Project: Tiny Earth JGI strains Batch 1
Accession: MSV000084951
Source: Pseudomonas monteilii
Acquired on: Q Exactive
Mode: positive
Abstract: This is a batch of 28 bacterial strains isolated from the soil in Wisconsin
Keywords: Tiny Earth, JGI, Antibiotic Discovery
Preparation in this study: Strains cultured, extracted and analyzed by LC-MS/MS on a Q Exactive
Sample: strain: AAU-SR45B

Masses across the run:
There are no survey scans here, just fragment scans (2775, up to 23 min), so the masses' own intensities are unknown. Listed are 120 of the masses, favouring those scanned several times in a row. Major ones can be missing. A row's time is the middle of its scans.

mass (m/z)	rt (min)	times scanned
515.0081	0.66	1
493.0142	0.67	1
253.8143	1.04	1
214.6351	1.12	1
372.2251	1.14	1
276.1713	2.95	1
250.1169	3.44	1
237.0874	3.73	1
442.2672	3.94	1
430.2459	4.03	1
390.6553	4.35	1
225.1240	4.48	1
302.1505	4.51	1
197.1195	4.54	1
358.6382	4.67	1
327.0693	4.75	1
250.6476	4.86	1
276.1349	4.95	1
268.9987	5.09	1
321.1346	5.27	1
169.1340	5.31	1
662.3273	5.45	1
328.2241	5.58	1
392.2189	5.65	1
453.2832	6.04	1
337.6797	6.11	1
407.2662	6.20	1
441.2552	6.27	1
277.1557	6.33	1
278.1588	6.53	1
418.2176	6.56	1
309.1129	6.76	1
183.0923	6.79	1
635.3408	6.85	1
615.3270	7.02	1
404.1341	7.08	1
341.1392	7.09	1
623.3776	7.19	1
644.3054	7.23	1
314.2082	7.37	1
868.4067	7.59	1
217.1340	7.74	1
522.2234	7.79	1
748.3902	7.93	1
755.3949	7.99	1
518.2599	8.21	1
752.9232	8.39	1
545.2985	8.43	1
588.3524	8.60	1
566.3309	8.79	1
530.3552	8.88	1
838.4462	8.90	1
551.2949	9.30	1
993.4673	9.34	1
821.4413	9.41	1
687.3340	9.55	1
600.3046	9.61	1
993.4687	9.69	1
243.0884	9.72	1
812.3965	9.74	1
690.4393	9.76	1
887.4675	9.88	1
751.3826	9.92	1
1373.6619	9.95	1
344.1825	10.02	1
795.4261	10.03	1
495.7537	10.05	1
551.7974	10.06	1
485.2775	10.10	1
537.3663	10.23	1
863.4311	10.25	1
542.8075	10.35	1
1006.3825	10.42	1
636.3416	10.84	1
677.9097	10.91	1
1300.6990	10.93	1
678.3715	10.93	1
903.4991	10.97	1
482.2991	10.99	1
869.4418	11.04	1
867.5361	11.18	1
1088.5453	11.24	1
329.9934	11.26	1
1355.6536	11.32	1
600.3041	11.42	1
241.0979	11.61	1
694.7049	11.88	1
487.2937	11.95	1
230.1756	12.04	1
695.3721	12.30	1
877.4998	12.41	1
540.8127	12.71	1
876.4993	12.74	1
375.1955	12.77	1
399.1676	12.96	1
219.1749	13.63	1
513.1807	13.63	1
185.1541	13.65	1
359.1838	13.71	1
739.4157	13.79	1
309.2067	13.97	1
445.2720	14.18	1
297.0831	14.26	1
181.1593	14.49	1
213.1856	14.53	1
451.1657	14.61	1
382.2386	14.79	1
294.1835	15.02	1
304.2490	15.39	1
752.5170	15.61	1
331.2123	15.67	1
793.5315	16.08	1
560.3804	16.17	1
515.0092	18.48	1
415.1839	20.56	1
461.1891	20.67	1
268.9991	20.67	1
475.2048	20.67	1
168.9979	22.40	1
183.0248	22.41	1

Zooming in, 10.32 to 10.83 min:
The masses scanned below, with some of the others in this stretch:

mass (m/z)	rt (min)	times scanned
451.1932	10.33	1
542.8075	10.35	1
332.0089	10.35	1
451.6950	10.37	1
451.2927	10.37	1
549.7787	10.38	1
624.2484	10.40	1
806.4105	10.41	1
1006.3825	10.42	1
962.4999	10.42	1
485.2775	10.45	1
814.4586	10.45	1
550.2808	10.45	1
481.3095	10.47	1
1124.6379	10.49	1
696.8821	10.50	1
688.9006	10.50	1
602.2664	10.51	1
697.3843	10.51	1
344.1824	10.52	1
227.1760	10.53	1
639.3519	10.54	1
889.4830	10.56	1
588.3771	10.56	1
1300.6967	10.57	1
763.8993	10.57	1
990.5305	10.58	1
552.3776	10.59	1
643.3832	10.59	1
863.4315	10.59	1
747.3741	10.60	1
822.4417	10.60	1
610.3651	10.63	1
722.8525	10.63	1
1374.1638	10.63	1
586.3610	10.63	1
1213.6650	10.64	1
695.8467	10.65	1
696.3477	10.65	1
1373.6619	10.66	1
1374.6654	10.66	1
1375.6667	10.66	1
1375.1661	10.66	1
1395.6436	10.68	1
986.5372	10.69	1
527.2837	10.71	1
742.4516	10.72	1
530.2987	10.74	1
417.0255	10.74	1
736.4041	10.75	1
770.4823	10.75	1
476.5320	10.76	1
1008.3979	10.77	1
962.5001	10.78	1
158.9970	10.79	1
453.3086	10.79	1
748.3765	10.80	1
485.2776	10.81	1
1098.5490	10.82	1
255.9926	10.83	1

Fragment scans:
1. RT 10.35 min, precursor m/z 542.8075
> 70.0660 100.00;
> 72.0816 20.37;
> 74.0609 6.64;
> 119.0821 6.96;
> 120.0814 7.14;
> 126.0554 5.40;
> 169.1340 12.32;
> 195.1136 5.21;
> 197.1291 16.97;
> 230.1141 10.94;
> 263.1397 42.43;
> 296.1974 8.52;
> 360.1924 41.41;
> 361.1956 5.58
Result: Fragments with one fitting formula: 169.1340 C9H17N2O+, 126.0554 C6H8NO2+, 120.0814 C8H10N+, 119.0821 C4H11N2O2+.

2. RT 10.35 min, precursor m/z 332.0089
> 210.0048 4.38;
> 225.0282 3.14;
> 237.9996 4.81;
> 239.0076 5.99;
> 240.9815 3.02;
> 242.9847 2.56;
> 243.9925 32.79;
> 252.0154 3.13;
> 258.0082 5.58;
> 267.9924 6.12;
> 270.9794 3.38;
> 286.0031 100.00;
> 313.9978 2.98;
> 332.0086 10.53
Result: Likely formula C12H13NO4S3 ([M+H]+, ion C12H14NO4S3+). Class: Benzothiazines.

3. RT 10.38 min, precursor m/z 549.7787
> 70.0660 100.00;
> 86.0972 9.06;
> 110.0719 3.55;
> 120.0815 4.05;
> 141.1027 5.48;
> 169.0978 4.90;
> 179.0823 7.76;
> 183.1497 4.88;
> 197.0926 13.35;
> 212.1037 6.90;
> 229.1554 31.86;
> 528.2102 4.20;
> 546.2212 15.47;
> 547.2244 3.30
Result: Fragments with one fitting formula: 141.1027 C7H13N2O+, 86.0972 C5H12N+.

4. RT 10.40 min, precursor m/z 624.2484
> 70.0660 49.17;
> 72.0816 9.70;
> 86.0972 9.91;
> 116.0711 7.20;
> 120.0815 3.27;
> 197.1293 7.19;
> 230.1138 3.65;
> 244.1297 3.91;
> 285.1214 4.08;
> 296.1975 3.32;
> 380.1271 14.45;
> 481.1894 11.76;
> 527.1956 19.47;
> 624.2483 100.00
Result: Fragments: 527.1956 C24H32N4NaO6S+, 70.0660 C4H8N+. Likely formula C29H39N5O7S ([M+Na]+, ion C29H39N5NaO7S+).
Candidates for C29H39N5O7S [M+Na]+, with the chance of each: 0.16 CSCCC(NC(=O)C1CCC(=O)N1)C(=O)N1CCCC1C(=O)NC(Cc1ccccc1)C(=O)N1CCCC1C(=O)O (in silico) | 0.84 other

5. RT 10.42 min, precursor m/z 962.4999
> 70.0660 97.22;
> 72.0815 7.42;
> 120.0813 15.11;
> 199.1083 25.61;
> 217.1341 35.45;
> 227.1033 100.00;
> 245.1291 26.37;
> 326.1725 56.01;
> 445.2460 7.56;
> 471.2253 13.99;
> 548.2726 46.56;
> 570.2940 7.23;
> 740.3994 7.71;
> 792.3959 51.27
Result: Likely formula C48H67N9O12 ([M+H]+, ion C48H68N9O12+). Class: Carboxylic acids and derivatives.

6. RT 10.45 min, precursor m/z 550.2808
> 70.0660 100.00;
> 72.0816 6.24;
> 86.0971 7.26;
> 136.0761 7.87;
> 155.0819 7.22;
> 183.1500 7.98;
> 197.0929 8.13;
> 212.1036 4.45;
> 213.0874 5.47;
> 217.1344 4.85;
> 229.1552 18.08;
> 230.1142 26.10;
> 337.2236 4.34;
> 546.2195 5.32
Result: Fragments with one fitting formula: 155.0819 C7H11N2O2+, 136.0761 C8H10NO+, 86.0971 C5H12N+.

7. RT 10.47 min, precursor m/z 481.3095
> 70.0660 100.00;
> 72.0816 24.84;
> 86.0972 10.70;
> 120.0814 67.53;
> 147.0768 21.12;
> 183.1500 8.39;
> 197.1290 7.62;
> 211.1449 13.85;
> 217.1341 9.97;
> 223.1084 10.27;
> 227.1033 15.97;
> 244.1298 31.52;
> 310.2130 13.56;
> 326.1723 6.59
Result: Fragments with one fitting formula: 147.0768 C5H11N2O3+, 120.0814 C8H10N+, 86.0972 C5H12N+.

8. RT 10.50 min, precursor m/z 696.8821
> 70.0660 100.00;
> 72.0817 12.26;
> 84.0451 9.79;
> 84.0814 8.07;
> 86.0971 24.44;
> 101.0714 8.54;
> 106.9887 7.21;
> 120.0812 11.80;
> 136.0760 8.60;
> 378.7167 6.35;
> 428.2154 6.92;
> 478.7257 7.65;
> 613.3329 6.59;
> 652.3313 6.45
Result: Fragments with one fitting formula: 136.0760 C8H10NO+, 120.0812 C8H10N+, 101.0714 C4H9N2O+, 86.0971 C5H12N+, 84.0451 C4H6NO+.

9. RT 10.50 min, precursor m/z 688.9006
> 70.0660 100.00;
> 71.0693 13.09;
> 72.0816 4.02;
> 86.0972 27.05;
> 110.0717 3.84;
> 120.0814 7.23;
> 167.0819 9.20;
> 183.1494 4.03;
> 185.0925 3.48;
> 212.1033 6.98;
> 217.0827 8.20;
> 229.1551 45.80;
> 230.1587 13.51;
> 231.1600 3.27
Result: Fragments with one fitting formula: 167.0819 C8H11N2O2+, 120.0814 C8H10N+, 86.0972 C5H12N+.

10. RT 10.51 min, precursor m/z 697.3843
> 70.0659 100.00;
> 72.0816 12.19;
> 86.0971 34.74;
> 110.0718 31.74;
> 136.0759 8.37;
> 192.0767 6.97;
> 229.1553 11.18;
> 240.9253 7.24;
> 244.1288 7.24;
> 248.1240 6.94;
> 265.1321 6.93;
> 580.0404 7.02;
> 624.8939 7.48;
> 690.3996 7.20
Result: Fragments with one fitting formula: 136.0759 C8H10NO+, 110.0718 C5H8N3+, 86.0971 C5H12N+.

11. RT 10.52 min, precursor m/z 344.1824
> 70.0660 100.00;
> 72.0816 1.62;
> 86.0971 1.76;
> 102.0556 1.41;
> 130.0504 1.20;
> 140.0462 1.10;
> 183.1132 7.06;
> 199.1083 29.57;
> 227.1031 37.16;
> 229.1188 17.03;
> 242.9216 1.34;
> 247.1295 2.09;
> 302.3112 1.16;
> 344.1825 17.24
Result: Assigned ions: 227.1031 C10H15N2O4+, 199.1083 C9H15N2O3+, 70.0660 C4H8N+. Likely formula C15H25N3O6 ([M+H]+, ion C15H26N3O6+). Class: Carboxylic acids and derivatives.
Candidates for C15H25N3O6 [M+H]+, with the chance of each: 0.59 Pro-Glu-Val, CC(C)C(NC(=O)C(CCC(=O)O)NC(=O)C1CCCN1)C(=O)O | 0.41 other

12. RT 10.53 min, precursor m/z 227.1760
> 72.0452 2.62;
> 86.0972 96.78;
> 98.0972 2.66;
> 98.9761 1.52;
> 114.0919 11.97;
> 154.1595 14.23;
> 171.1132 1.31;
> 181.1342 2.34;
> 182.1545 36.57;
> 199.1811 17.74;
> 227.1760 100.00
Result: Composition C12H23N2O2+; not identified further. Class: Carboxylic acids and derivatives.

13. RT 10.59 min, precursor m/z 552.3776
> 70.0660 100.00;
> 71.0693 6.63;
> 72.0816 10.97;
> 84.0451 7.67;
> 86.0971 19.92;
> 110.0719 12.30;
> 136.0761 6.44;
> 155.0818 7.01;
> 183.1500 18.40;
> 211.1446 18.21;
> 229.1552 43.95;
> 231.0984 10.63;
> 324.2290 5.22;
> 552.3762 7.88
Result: Fragments: 229.1552 C11H21N2O3+, 211.1446 C11H19N2O2+, 183.1500 C10H19N2O+, 110.0719 C5H8N3+, 86.0971 C5H12N+, 70.0660 C4H8N+. Likely formula C28H49N5O6 ([M+H]+, ion C28H50N5O6+). Class: Carboxylic acids and derivatives.
Candidates for C28H49N5O6 [M+H]+, with the chance of each: 0.23 CC(C)CC(N)C(=O)N1CCCC1C(=O)NC(CC(C)C)C(=O)N1CCCC1C(=O)NC(CC(C)C)C(=O)O | 0.08 CCC(C)C(N)C(=O)N1CCCC1C(=O)NC(C(=O)N1CCCC1C(=O)NC(C(=O)O)C(C)CC)C(C)CC (in silico) | 0.69 other

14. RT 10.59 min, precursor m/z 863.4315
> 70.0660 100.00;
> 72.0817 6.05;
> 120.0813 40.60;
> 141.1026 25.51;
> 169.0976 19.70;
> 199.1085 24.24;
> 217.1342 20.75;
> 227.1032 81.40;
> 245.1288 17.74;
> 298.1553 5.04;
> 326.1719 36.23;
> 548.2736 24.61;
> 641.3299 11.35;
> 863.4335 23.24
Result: Fragment formulas: 548.2736 C26H38N5O8+, 326.1719 C15H24N3O5+, 227.1032 C10H15N2O4+, 141.1026 C7H13N2O+, 120.0813 C8H10N+, 70.0660 C4H8N+. Likely formula C43H58N8O11 ([M+H]+, ion C43H59N8O11+). Class: Polypeptides.

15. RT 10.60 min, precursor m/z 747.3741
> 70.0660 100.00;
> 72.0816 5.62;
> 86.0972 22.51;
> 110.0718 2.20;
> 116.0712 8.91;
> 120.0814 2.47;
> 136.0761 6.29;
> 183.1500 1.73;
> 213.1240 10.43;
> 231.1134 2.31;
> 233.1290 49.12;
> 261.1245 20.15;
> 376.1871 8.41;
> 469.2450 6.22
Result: Likely formula C39H50N6O9 ([M+H]+, ion C39H51N6O9+). Class: Polypeptides.
Candidates for C39H50N6O9 [M+H]+, with the chance of each: 0.10 CC(C)CC(NC(=O)C(Cc1ccccc1)NC(=O)C1CCC(=O)N1)C(=O)N1CCCC1C(=O)NC(Cc1ccc(O)cc1)C(=O)N1CCCC1C(=O)O (in silico) | 0.90 other

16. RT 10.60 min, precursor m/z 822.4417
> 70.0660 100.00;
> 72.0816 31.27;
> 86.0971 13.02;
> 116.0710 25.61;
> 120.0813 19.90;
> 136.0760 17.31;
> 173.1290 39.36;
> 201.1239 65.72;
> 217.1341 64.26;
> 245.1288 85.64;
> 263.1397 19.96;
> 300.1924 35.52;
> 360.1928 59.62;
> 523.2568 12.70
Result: Fragments: 360.1928 C19H26N3O4+, 245.1288 C14H17N2O2+, 217.1341 C13H17N2O+, 201.1239 C9H17N2O3+, 173.1290 C8H17N2O2+, 70.0660 C4H8N+. Likely formula C42H59N7O10 ([M+H]+, ion C42H60N7O10+). Class: Carboxylic acids and derivatives.
Candidates for C42H59N7O10 [M+H]+, with the chance of each: 0.07 CC(C)CC(NC(=O)C(N)CO)C(=O)NC(C(=O)NC(Cc1ccc(O)cc1)C(=O)N1CCCC1C(=O)NC(Cc1ccccc1)C(=O)N1CCCC1C(=O)O)C(C)C (in silico) | 0.03 CCC(C)C(NC(=O)C(N)CO)C(=O)NC(C(=O)NC(Cc1ccc(O)cc1)C(=O)N1CCCC1C(=O)NC(Cc1ccccc1)C(=O)N1CCCC1C(=O)O)C(C)C (in silico) | 0.90 other

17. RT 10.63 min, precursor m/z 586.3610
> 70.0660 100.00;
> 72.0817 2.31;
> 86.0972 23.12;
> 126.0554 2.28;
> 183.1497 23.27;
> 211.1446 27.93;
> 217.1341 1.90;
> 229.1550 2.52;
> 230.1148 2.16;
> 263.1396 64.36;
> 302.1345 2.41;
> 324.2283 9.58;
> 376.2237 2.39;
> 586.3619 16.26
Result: Assigned ions: 263.1396 C14H19N2O3+, 70.0660 C4H8N+. Likely formula C31H47N5O6 ([M+H]+, ion C31H48N5O6+).
Candidates for C31H47N5O6 [M+H]+, with the chance of each: 0.27 CC(C)CC(N)C(=O)N1CCCC1C(=O)NC(CC(C)C)C(=O)N1CCCC1C(=O)NC(Cc1ccccc1)C(=O)O | 0.06 CCC(C)C(NC(=O)C1CCCN1C(=O)C(N)CC(C)C)C(=O)N1CCCC1C(=O)NC(Cc1ccccc1)C(=O)O (in silico) | 0.03 CCC(C)C(N)C(=O)N1CCCC1C(=O)NC(CC(C)C)C(=O)N1CCCC1C(=O)NC(Cc1ccccc1)C(=O)O (in silico) | 0.64 other

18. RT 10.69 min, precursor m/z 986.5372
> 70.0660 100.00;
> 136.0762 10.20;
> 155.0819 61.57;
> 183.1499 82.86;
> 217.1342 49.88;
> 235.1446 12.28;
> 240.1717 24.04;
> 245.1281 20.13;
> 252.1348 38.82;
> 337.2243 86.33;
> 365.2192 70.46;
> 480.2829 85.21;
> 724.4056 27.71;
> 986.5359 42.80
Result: [M+H]+ of C51H71N9O11; a weak lead is CCC(C)C(NC(=O)C1CCCN1C(=O)CNC(=O)C1CCCN1C(=O)C(Cc1ccccc1)NC(=O)C1CCCN1C(=O)C(Cc1ccc(O)cc1)NC(=O)C(N)C(C)C)C(=O)N1CCCC1C(=O)O or something close to it.
Candidates for C51H71N9O11 [M+H]+, with the chance of each: 0.35 CCC(C)C(NC(=O)C1CCCN1C(=O)CNC(=O)C1CCCN1C(=O)C(Cc1ccccc1)NC(=O)C1CCCN1C(=O)C(Cc1ccc(O)cc1)NC(=O)C(N)C(C)C)C(=O)N1CCCC1C(=O)O | 0.65 other

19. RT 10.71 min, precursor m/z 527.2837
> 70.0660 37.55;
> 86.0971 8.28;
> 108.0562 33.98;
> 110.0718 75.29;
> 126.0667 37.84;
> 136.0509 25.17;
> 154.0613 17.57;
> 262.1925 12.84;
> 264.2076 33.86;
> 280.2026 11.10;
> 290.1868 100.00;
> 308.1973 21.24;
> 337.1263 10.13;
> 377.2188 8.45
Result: Fragments with one fitting formula: 154.0613 C6H8N3O2+, 126.0667 C5H8N3O+, 110.0718 C5H8N3+, 108.0562 C5H6N3+, 86.0971 C5H12N+. Tentative formulas, best first: C23H39N6O8+, score 0.35.

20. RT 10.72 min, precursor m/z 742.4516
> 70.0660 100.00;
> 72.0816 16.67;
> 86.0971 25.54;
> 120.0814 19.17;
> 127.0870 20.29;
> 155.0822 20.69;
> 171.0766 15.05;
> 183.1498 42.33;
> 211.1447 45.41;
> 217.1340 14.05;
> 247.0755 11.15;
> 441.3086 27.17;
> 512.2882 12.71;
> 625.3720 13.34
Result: Fragment formulas: 441.3086 C22H41N4O5+, 211.1447 C11H19N2O2+, 183.1498 C10H19N2O+, 70.0660 C4H8N+. Likely formula C38H59N7O8 ([M+H]+, ion C38H60N7O8+). Class: Polypeptides.
Candidates for C38H59N7O8 [M+H]+, with the chance of each: 0.48 CCC(C)C(NC(=O)C(NC(=O)C1CCCN1C(=O)C(Cc1ccccc1)NC(=O)C1CCCN1C(=O)CN)C(C)CC)C(=O)NC(C(=O)O)C(C)C | 0.12 CCC(C)C(NC(=O)C1CCCN1C(=O)C(Cc1ccccc1)NC(=O)C1CCCN1C(=O)CN)C(=O)NC(CC(C)C)C(=O)NC(C(=O)O)C(C)C | 0.40 other

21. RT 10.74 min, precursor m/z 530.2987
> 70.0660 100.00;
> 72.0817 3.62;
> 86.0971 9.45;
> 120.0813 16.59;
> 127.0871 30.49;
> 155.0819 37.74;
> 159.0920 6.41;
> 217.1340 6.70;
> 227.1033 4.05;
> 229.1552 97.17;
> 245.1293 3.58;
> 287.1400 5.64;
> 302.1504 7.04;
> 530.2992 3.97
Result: Peaks explained: 229.1552 C11H21N2O3+, 155.0819 C7H11N2O2+, 127.0871 C6H11N2O+, 70.0660 C4H8N+. [M+H]+ of C27H39N5O6; a weak lead is CCC(C)C(NC(=O)C1CCCN1C(=O)CNC(=O)C1CCCN1C(=O)C(N)Cc1ccccc1)C(=O)O or something close to it. Class: Polypeptides.
Candidates for C27H39N5O6 [M+H]+, with the chance of each: 0.23 CCC(C)C(NC(=O)C1CCCN1C(=O)CNC(=O)C1CCCN1C(=O)C(N)Cc1ccccc1)C(=O)O | 0.04 CC(C)CC(NC(=O)C1CCCN1C(=O)CNC(=O)C1CCCN1C(=O)C(N)Cc1ccccc1)C(=O)O (in silico) | 0.73 other

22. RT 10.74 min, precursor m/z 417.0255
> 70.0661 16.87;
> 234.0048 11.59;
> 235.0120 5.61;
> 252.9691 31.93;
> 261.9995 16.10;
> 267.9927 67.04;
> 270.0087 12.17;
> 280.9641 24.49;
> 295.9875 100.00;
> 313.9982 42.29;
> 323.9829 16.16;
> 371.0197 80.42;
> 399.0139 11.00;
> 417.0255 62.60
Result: Precursor loses CH2O2 to 371.0197.

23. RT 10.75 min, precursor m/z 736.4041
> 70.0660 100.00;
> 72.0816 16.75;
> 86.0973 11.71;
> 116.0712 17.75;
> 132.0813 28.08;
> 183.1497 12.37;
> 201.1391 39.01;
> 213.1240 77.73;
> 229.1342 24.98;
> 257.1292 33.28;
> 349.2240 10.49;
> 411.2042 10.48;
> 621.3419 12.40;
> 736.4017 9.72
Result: Ion formula probably C38H54N7O8+.

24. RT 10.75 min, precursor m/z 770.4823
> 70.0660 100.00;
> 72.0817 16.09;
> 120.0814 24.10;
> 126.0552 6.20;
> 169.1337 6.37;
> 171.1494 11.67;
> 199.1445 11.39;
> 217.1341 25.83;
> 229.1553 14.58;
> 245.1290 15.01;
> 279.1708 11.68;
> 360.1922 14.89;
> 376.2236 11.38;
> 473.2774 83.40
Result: Likely formula C40H63N7O8 ([M+H]+, ion C40H64N7O8+). Class: Polypeptides.
Candidates for C40H63N7O8 [M+H]+, with the chance of each: 0.13 CC(C)CC(NC(=O)C(Cc1ccccc1)NC(=O)C1CCCN1C(=O)C1CCCN1C(=O)C(NC(=O)C(NC(=O)C(N)C(C)C)C(C)C)C(C)C)C(=O)O (in silico) | 0.03 CCC(C)C(NC(=O)C(Cc1ccccc1)NC(=O)C1CCCN1C(=O)C1CCCN1C(=O)C(NC(=O)C(NC(=O)C(N)C(C)C)C(C)C)C(C)C)C(=O)O (in silico) | 0.84 other

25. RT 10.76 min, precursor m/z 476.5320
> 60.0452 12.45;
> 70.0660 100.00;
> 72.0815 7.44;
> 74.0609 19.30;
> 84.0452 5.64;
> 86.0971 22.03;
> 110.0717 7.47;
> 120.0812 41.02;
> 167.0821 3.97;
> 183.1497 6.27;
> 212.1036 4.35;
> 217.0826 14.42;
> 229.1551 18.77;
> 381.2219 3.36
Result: Fragments with one fitting formula: 120.0812 C8H10N+, 110.0717 C5H8N3+, 86.0971 C5H12N+, 84.0452 C4H6NO+.

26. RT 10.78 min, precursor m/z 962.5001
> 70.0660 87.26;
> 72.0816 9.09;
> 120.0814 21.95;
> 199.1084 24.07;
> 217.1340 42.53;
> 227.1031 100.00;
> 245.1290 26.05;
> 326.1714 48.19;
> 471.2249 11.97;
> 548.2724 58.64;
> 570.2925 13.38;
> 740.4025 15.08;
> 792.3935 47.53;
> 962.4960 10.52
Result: Likely formula C48H67N9O12 ([M+H]+, ion C48H68N9O12+). Class: Carboxylic acids and derivatives.

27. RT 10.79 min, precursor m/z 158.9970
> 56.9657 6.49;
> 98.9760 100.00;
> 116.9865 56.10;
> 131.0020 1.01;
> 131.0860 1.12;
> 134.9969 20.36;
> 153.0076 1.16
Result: Reads as inorganic or metal-containing ion.

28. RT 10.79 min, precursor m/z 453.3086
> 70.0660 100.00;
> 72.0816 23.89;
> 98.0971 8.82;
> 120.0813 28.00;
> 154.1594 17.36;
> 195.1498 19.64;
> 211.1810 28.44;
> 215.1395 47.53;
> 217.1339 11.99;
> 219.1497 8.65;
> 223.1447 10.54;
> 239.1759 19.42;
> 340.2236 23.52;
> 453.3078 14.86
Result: Likely formula C23H40N4O5 ([M+H]+, ion C23H41N4O5+). This scan alone may not settle the call.

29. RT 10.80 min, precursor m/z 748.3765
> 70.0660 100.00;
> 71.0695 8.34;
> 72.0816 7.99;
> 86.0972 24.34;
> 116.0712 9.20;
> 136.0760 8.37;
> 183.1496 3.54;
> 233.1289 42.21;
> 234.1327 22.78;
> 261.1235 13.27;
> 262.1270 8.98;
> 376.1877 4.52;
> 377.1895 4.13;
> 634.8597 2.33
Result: Ion formula probably C39H51N6O9+. The selected precursor is its M+1 isotope peak.

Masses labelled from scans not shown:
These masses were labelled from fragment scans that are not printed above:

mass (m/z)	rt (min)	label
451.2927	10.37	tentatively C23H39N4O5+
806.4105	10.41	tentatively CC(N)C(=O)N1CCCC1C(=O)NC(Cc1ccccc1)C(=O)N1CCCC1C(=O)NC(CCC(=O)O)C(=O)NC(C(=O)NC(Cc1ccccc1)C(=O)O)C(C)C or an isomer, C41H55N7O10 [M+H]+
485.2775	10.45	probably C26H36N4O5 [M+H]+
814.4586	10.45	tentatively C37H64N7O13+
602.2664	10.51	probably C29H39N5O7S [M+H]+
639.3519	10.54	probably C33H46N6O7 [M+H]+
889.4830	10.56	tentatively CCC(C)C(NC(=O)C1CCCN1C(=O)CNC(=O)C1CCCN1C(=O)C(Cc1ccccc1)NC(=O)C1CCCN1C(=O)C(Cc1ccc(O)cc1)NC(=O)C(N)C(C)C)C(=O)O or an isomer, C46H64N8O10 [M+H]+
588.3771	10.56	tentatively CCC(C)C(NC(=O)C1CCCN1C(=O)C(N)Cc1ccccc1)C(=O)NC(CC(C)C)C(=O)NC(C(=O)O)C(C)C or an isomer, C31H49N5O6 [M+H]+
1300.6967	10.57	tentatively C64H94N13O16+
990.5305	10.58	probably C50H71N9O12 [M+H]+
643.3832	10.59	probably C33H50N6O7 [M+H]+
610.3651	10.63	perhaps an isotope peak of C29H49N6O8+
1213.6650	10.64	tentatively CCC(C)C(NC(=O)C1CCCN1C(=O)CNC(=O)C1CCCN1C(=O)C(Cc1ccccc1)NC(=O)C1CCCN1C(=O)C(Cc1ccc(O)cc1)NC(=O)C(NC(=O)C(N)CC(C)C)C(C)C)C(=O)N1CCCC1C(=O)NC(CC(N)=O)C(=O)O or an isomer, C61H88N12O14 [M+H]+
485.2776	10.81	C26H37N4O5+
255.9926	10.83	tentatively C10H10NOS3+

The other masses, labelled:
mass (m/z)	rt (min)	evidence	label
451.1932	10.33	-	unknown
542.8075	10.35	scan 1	unknown
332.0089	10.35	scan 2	probably C12H13NO4S3 [M+H]+
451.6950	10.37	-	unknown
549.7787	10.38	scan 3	unknown
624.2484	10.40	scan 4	probably C29H39N5O7S [M+Na]+
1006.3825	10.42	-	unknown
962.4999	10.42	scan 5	probably C48H67N9O12 [M+H]+
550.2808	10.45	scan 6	unknown
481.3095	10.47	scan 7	unknown
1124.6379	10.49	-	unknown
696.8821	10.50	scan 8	unknown
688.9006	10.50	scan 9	unknown
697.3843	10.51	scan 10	unknown
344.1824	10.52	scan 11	probably C15H25N3O6 [M+H]+
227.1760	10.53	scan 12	C12H23N2O2+
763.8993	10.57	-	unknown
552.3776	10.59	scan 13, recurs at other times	probably C28H49N5O6 [M+H]+ (perhaps background, or a peak's tail)
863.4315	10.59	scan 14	probably C43H58N8O11 [M+H]+
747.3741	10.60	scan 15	probably C39H50N6O9 [M+H]+
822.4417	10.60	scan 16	probably C42H59N7O10 [M+H]+
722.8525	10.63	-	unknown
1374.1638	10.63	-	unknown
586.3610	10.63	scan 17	probably C31H47N5O6 [M+H]+
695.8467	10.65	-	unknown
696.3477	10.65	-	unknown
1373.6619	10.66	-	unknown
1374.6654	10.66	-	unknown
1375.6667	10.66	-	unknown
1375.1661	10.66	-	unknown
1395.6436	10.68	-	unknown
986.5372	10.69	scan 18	tentatively CCC(C)C(NC(=O)C1CCCN1C(=O)CNC(=O)C1CCCN1C(=O)C(Cc1ccccc1)NC(=O)C1CCCN1C(=O)C(Cc1ccc(O)cc1)NC(=O)C(N)C(C)C)C(=O)N1CCCC1C(=O)O or an isomer, C51H71N9O11 [M+H]+
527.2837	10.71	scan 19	unknown
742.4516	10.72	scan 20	probably C38H59N7O8 [M+H]+
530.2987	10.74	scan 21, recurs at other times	tentatively CCC(C)C(NC(=O)C1CCCN1C(=O)CNC(=O)C1CCCN1C(=O)C(N)Cc1ccccc1)C(=O)O or an isomer, C27H39N5O6 [M+H]+ (perhaps background, or a peak's tail)
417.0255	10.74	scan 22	unknown
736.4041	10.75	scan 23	tentatively C38H54N7O8+
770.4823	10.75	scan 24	probably C40H63N7O8 [M+H]+
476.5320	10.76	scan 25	unknown
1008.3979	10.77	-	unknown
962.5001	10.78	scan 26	probably C48H67N9O12 [M+H]+
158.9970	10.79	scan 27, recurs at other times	probably an inorganic or metal-containing ion (perhaps background, or a peak's tail)
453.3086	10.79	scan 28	probably C23H40N4O5 [M+H]+
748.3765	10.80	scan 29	perhaps an isotope peak of C39H51N6O9+
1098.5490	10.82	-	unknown